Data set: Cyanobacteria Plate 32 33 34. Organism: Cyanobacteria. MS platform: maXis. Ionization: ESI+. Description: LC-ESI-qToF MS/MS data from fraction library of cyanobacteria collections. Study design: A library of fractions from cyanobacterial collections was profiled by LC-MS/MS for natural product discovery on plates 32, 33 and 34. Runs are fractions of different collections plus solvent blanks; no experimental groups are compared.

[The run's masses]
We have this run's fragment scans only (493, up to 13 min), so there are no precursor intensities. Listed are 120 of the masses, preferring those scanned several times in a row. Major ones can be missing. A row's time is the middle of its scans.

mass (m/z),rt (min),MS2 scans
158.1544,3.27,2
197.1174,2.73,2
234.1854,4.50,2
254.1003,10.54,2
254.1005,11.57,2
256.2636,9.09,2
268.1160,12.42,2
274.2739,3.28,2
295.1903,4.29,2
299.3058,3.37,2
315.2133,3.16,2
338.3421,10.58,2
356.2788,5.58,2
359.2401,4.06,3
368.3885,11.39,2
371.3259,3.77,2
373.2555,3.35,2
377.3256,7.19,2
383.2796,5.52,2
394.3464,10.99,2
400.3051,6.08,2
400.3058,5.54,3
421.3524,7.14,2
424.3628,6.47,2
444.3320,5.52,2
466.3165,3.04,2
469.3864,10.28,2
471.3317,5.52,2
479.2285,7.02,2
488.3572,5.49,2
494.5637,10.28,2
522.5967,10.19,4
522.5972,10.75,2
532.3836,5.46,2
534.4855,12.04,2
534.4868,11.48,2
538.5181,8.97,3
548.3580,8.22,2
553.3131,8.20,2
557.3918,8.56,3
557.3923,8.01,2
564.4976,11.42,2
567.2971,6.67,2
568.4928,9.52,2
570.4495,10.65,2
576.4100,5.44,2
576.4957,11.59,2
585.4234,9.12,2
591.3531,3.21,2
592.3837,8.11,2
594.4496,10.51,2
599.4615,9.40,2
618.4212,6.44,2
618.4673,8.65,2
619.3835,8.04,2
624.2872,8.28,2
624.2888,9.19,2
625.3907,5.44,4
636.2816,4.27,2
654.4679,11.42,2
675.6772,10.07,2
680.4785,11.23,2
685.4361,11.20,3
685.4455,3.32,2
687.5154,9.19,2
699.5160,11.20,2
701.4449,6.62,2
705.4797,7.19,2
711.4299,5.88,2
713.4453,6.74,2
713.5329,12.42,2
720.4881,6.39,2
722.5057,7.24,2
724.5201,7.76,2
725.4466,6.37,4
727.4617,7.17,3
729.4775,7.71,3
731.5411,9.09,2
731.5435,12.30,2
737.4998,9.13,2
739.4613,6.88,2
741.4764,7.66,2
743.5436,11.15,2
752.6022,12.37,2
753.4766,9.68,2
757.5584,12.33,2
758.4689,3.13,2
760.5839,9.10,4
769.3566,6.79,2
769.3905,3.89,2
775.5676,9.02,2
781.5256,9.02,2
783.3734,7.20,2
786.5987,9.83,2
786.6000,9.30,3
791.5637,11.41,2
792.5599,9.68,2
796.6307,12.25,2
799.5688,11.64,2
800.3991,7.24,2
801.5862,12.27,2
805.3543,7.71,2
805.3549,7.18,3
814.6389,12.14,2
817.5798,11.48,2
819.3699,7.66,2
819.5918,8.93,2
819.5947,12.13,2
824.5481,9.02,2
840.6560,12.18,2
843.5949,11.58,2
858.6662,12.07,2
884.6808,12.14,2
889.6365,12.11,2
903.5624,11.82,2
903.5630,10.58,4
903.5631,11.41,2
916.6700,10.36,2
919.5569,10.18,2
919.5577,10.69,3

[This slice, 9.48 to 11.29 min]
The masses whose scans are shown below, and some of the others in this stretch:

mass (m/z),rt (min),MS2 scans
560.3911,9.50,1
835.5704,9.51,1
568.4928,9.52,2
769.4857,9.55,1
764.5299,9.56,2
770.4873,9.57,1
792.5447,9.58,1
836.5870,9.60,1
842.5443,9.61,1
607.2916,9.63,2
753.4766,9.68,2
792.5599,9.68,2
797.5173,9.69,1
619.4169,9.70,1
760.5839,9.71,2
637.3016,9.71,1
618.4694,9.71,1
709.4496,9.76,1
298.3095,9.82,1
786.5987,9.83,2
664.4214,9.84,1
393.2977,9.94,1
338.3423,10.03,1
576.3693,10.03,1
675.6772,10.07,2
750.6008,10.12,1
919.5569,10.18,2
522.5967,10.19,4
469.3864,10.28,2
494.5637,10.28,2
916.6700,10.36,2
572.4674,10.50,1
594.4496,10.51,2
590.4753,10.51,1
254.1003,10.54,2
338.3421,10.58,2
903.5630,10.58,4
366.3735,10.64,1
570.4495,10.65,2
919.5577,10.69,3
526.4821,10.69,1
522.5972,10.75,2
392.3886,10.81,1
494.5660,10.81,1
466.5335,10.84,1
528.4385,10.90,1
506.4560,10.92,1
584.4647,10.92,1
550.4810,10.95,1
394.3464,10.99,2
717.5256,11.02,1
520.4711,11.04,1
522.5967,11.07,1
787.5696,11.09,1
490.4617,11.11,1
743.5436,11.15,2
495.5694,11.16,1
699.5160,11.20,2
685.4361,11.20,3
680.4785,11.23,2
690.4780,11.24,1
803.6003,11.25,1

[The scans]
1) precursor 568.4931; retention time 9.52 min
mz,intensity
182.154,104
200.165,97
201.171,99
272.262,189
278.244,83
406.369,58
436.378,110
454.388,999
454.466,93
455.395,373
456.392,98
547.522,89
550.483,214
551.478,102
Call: Mass differences fit H2O to 550.483. Ranked ion formulas (unconfirmed): C34H66NO5+ 0.92. Top candidate: [M+H]+ of C34H65NO5. Assuming C34H66NO5+: fragments: 550.483 C34H64NO4+, 454.388 C27H52NO4+, 436.378 C27H50NO3+, 406.369 C26H48NO2+, 200.165 C11H22NO2+, 182.154 C11H20NO+. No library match.

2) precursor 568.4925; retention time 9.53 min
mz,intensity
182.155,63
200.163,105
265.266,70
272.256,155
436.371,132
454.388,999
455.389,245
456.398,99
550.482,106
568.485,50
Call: C34H66NO5+ fits the precursor's mass; [M+H]+ of C34H65NO5. Structure not assigned.
Peaks:
  182.155 C11H20NO+
  436.371 C31H48O+•
  454.388 C27H52NO4+ loss of C7H14O
  550.482 C34H64NO4+ loss of H2O

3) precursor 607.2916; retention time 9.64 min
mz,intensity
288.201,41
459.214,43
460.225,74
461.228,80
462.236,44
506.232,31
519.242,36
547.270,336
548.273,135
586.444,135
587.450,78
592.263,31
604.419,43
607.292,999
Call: Tentative composition C36H39N4O5+.
Peaks:
  459.214 C29H31O5+ loss of C7H8N4
  461.228 C27H31N3O4+•
  462.236 C27H32N3O4+ loss of C9H7NO
  506.232 C33H32NO4+ loss of C3H7N3O
  519.242 C32H31N4O3+ loss of C4H8O2
  547.270 C34H35N4O3+ loss of C2H4O2
  607.292 C36H39N4O5+ precursor

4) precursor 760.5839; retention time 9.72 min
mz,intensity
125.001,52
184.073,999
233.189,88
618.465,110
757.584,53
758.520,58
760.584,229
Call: PC 34:1, C42H82NO8P, [M+H]+; phosphatidylcholine by its class-specific fragments.
Peaks:
  184.073 C5H15NO4P+
  233.189 C16H25O+
  760.584 C42H83NO8P+ precursor

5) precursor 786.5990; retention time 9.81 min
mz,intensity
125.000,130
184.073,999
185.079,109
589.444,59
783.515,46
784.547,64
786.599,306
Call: PC 36:2, C44H84NO8P, [M+H]+; phosphatidylcholine by its class-specific fragments. Only the total of carbons and double bonds is known.
Peaks:
  125.000 C2H6O4P+
  184.073 C5H15NO4P+
  786.599 C44H85NO8P+ precursor

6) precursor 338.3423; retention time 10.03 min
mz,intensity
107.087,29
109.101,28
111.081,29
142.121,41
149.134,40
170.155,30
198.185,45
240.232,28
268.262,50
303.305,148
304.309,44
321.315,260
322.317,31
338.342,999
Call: A weak lead: FA 22:1 amide, C22H43NO, [M+H]+.
Peaks:
  109.101 C8H13+
  111.081 C7H11O+
  198.185 C12H24NO+ loss of C10H20
  240.232 C15H30NO+ loss of C7H14
  268.262 C17H34NO+ loss of C5H10
  303.305 C22H39+ loss of H2O + NH3
  321.315 C22H41O+ loss of NH3
  338.342 C22H44NO+ precursor

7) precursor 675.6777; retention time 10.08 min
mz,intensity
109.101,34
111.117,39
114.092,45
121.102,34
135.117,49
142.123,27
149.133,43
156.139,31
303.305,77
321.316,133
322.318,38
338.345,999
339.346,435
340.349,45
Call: Elutes with scan 6, and the two masses fit one molecule, C22H43NO, as [M+H]+ there and [2M+H]+ here. That would make the ion C44H87N2O2+.

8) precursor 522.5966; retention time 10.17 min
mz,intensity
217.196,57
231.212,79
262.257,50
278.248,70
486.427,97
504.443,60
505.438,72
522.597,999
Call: Tentative composition C36H76N+.

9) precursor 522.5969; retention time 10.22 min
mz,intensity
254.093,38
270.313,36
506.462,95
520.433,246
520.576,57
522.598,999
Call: Tentative composition C36H76N+. This scan alone may not settle the call.

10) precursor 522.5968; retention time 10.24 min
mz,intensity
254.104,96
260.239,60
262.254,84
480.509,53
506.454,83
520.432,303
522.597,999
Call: Tentative composition C36H76N+.

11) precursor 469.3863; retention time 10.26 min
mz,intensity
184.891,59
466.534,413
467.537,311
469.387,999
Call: The ion is C26H54NaO5+. Another ion of the same compound would help confirm this.

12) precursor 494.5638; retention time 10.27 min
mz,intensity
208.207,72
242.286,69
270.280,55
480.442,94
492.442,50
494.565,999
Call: Tentative composition C34H72N+. This scan alone may not settle the call.

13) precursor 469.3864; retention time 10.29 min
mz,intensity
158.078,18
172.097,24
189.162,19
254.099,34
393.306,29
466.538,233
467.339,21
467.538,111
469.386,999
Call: The ion is C26H54NaO5+. Another ion of the same compound would help confirm this.

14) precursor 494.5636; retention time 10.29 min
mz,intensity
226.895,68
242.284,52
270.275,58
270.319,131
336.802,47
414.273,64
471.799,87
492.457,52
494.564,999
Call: The ion is C34H72N+. This scan alone may not settle the call.

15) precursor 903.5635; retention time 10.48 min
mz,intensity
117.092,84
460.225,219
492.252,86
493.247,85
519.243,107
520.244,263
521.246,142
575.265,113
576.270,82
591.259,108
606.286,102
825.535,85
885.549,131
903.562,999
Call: Likely formula C55H74N4O7 ([M+H]+, ion C55H75N4O7+). This scan alone may not settle the call.
Peaks:
  117.092 C6H13O2+
  519.243 C34H33NO4+•
  520.244 C29H34N3O6+
  521.246 C33H33N2O4+
  575.265 C35H35N4O4+
  591.259 C35H35N4O5+
  606.286 C38H40NO6+
  885.549 C55H73N4O6+ loss of H2O
  903.562 C55H75N4O7+ precursor

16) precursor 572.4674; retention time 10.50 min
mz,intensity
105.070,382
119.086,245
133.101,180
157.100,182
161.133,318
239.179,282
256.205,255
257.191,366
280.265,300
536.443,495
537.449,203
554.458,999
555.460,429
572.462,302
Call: Mass differences fit H2O to 554.458, 2 H2O to 536.443. Low-mass fragments fit 161.133 C12H17+, 157.100 C12H13+, 133.101 C10H13+, 119.086 C9H11+, 105.070 C8H9+. No confident formula. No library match.

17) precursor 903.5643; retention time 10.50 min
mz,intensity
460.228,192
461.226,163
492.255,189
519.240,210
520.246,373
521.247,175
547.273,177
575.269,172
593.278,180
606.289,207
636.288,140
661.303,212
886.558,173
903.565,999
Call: Likely formula C55H74N4O7 ([M+H]+, ion C55H75N4O7+). This scan alone may not settle the call.
Peaks:
  460.228 C32H30NO2+
  492.255 C33H34NO3+
  547.273 C34H35N4O3+
  575.269 C37H37NO5+•
  593.278 C35H37N4O5+
  661.303 C39H41N4O6+
  886.558 C55H74N4O6+•
  903.565 C55H75N4O7+ precursor

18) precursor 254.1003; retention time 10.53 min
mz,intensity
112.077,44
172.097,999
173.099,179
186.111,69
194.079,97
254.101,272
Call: Likely formula C10H17NO5 ([M+Na]+, ion C10H17NNaO5+). Class: Carboxylic acids and derivatives.
Peaks:
  112.077 C6H10NO+ loss of C4H7NaO4
  172.097 C8H14NO3+ loss of C2H3NaO2
  194.079 C8H13NNaO3+ loss of C2H4O2
  254.101 C10H17NNaO5+ precursor
Structure candidates for C10H17NO5 [M+Na]+, most likely first:
  0.42 2-[acetyl(2-acetyloxyethyl)amino]ethyl acetate, CC(=O)OCCN(CCOC(C)=O)C(C)=O
  0.04 (2-acetamido-3-acetyloxybutyl) acetate, CC(=O)NC(COC(C)=O)C(C)OC(C)=O
  0.03 CC(=O)OCC(COC(C)=O)N(C)C(C)=O (in silico)
  0.51 none of these

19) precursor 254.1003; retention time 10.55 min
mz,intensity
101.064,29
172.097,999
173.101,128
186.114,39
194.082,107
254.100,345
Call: Likely formula C10H17NO5 ([M+Na]+, ion C10H17NNaO5+). Class: Carboxylic acids and derivatives.
Peaks:
  172.097 C8H14NO3+ loss of C2H3NaO2
  194.082 C10H12NO3+
  254.100 C10H17NNaO5+ precursor
Structure candidates for C10H17NO5 [M+Na]+, most likely first:
  0.42 2-[acetyl(2-acetyloxyethyl)amino]ethyl acetate, CC(=O)OCCN(CCOC(C)=O)C(C)=O
  0.04 (2-acetamido-3-acetyloxybutyl) acetate, CC(=O)NC(COC(C)=O)C(C)OC(C)=O
  0.03 CC(=O)OCC(COC(C)=O)N(C)C(C)=O (in silico)
  0.51 none of these

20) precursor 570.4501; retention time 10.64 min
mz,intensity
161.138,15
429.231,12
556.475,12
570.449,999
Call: The ion is C34H61NNaO4+. Another ion of the same compound would help confirm this.

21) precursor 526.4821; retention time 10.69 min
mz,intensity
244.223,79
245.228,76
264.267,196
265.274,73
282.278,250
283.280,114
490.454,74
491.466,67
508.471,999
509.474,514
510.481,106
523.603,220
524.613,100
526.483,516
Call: The ion is C32H64NO4+. This scan alone may not settle the call.
Peaks:
  245.228 C18H29+
  264.267 C18H34N+
  282.278 C18H36NO+
  508.471 C32H62NO3+ loss of H2O
  526.483 C32H64NO4+ precursor

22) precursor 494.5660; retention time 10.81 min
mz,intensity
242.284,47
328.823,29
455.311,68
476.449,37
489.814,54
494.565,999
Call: Tentative composition C34H72N+.

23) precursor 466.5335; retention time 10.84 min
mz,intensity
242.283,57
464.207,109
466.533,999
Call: The ion is C32H68N+. This scan alone may not settle the call.

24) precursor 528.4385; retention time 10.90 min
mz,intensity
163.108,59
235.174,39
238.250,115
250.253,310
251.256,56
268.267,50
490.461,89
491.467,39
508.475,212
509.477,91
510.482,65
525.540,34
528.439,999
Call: The ion is C32H59NNaO3+. Another ion of the same compound would help confirm this.

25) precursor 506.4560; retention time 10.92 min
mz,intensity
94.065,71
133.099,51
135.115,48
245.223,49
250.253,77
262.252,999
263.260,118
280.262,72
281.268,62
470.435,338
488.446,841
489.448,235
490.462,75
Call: A weak lead: Cer 32:3;O2, C32H59NO3, [M+H]+.
Peaks:
  94.065 C6H8N+
  250.253 C17H32N+
  262.252 C18H32N+
  280.262 C18H34NO+
  470.435 C32H56NO+ loss of 2 H2O
  488.446 C32H58NO2+ loss of H2O

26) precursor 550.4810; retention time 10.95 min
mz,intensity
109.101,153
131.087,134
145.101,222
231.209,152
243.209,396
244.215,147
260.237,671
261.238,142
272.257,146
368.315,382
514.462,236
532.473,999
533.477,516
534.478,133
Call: Likely formula C34H63NO4 ([M+H]+, ion C34H64NO4+). Class: Fatty Acyls.
Peaks:
  109.101 C8H13+
  145.101 C11H13+
  231.209 C17H27+
  243.209 C18H27+
  260.237 C18H30N+
  272.257 C16H34NO2+
  368.315 C22H42NO3+ loss of C12H22O
  514.462 C34H60NO2+ loss of 2 H2O
  532.473 C34H62NO3+ loss of H2O
  533.477 C34H63NO3+•

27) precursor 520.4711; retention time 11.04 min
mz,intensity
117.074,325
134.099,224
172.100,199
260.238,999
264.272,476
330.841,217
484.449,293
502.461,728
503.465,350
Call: Probably Cer 33:3;O2, C33H61NO3, as [M+H]+.
Peaks:
  260.238 C18H30N+
  484.449 C33H58NO+ loss of 2 H2O
  502.461 C33H60NO2+ loss of H2O

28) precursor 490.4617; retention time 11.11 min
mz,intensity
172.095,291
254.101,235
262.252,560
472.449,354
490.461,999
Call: Tentative composition C32H60NO2+.
Peaks:
  262.252 C18H32N+
  472.449 C32H58NO+ loss of H2O
  490.461 C32H60NO2+ precursor

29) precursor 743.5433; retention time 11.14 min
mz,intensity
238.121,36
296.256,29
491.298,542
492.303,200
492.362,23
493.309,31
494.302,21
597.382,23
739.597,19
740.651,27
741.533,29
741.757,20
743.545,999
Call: Tentative composition C43H76NaO8+. Another ion of the same compound would help confirm this.

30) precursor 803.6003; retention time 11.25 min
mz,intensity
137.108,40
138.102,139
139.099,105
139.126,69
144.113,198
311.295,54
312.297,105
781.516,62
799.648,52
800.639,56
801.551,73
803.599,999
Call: Low-mass fragments fit 138.102 C7H12N3+, 137.108 C8H13N2+. No confident formula. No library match.

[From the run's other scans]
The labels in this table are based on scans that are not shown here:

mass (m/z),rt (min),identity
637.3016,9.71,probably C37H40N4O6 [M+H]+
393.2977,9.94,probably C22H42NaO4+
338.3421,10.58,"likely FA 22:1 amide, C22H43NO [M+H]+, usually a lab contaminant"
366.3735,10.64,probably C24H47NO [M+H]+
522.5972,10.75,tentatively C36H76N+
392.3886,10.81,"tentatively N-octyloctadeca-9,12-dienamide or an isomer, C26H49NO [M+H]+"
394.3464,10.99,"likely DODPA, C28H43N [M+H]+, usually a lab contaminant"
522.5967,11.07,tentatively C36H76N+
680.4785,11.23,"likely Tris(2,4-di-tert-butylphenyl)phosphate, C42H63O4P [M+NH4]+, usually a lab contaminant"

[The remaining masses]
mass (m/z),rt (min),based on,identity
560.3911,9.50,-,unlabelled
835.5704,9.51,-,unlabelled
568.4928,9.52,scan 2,probably C34H65NO5 [M+H]+
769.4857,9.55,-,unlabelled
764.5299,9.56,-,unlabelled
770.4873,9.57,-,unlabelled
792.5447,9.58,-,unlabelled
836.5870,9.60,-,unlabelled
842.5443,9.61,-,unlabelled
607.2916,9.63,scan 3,tentatively C36H39N4O5+
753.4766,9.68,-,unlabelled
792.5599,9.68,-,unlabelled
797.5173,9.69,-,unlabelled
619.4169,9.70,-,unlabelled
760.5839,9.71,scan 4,"PC 34:1, C42H82NO8P [M+H]+"
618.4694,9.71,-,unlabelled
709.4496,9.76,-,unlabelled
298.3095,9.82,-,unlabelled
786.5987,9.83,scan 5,"PC 36:2, C44H84NO8P [M+H]+"
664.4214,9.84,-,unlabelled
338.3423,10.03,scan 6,"tentatively FA 22:1 amide, C22H43NO [M+H]+, usually a lab contaminant"
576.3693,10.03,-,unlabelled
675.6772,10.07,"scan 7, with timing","probably [2M+H]+ of the molecule that gives 338.3423 (tentatively FA 22:1 amide), usually a lab contaminant"
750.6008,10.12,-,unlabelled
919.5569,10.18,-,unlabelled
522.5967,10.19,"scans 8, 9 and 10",tentatively C36H76N+
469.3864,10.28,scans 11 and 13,probably C26H54NaO5+
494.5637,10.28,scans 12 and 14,tentatively C34H72N+
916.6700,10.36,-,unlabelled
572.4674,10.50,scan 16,unlabelled
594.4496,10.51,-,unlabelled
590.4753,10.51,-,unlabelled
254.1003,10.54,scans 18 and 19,probably C10H17NO5 [M+Na]+
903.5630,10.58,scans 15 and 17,probably C55H74N4O7 [M+H]+
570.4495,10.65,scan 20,probably C34H61NNaO4+
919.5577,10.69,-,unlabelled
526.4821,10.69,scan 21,probably C32H64NO4+
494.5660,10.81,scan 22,tentatively C34H72N+
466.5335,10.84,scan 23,probably C32H68N+
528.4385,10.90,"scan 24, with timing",probably [M+Na]+ of the molecule that gives 506.4560 (tentatively Cer 32:3;O2)
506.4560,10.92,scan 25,"tentatively Cer 32:3;O2, C32H59NO3 [M+H]+"
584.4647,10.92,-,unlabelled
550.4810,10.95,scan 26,probably C34H63NO4 [M+H]+
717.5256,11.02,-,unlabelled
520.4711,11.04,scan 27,"likely Cer 33:3;O2, C33H61NO3 [M+H]+"
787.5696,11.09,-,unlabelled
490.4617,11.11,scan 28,tentatively C32H60NO2+
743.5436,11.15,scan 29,tentatively C43H76NaO8+
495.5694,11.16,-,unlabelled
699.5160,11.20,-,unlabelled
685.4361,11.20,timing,"probably [M+Na]+ of the molecule that gives 680.4785 (likely Tris(2,4-di-tert-butylphenyl)phosphate), usually a lab contaminant"
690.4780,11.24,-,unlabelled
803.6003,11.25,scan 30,unlabelled

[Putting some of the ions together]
- At 10.03 min, 2 masses probably come from one molecule, tentatively FA 22:1 amide (C22H43NO), usually a lab contaminant: 338.3423 [M+H]+ and 675.6772 [2M+H]+.
- At 10.92 min, 2 masses probably come from one molecule, tentatively Cer 32:3;O2 (C32H59NO3): 506.4560 [M+H]+ and 528.4385 [M+Na]+.
- At 11.23 min, 2 masses probably come from one molecule, likely Tris(2,4-di-tert-butylphenyl)phosphate (C42H63O4P), usually a lab contaminant: 680.4785 [M+NH4]+ and 685.4361 [M+Na]+.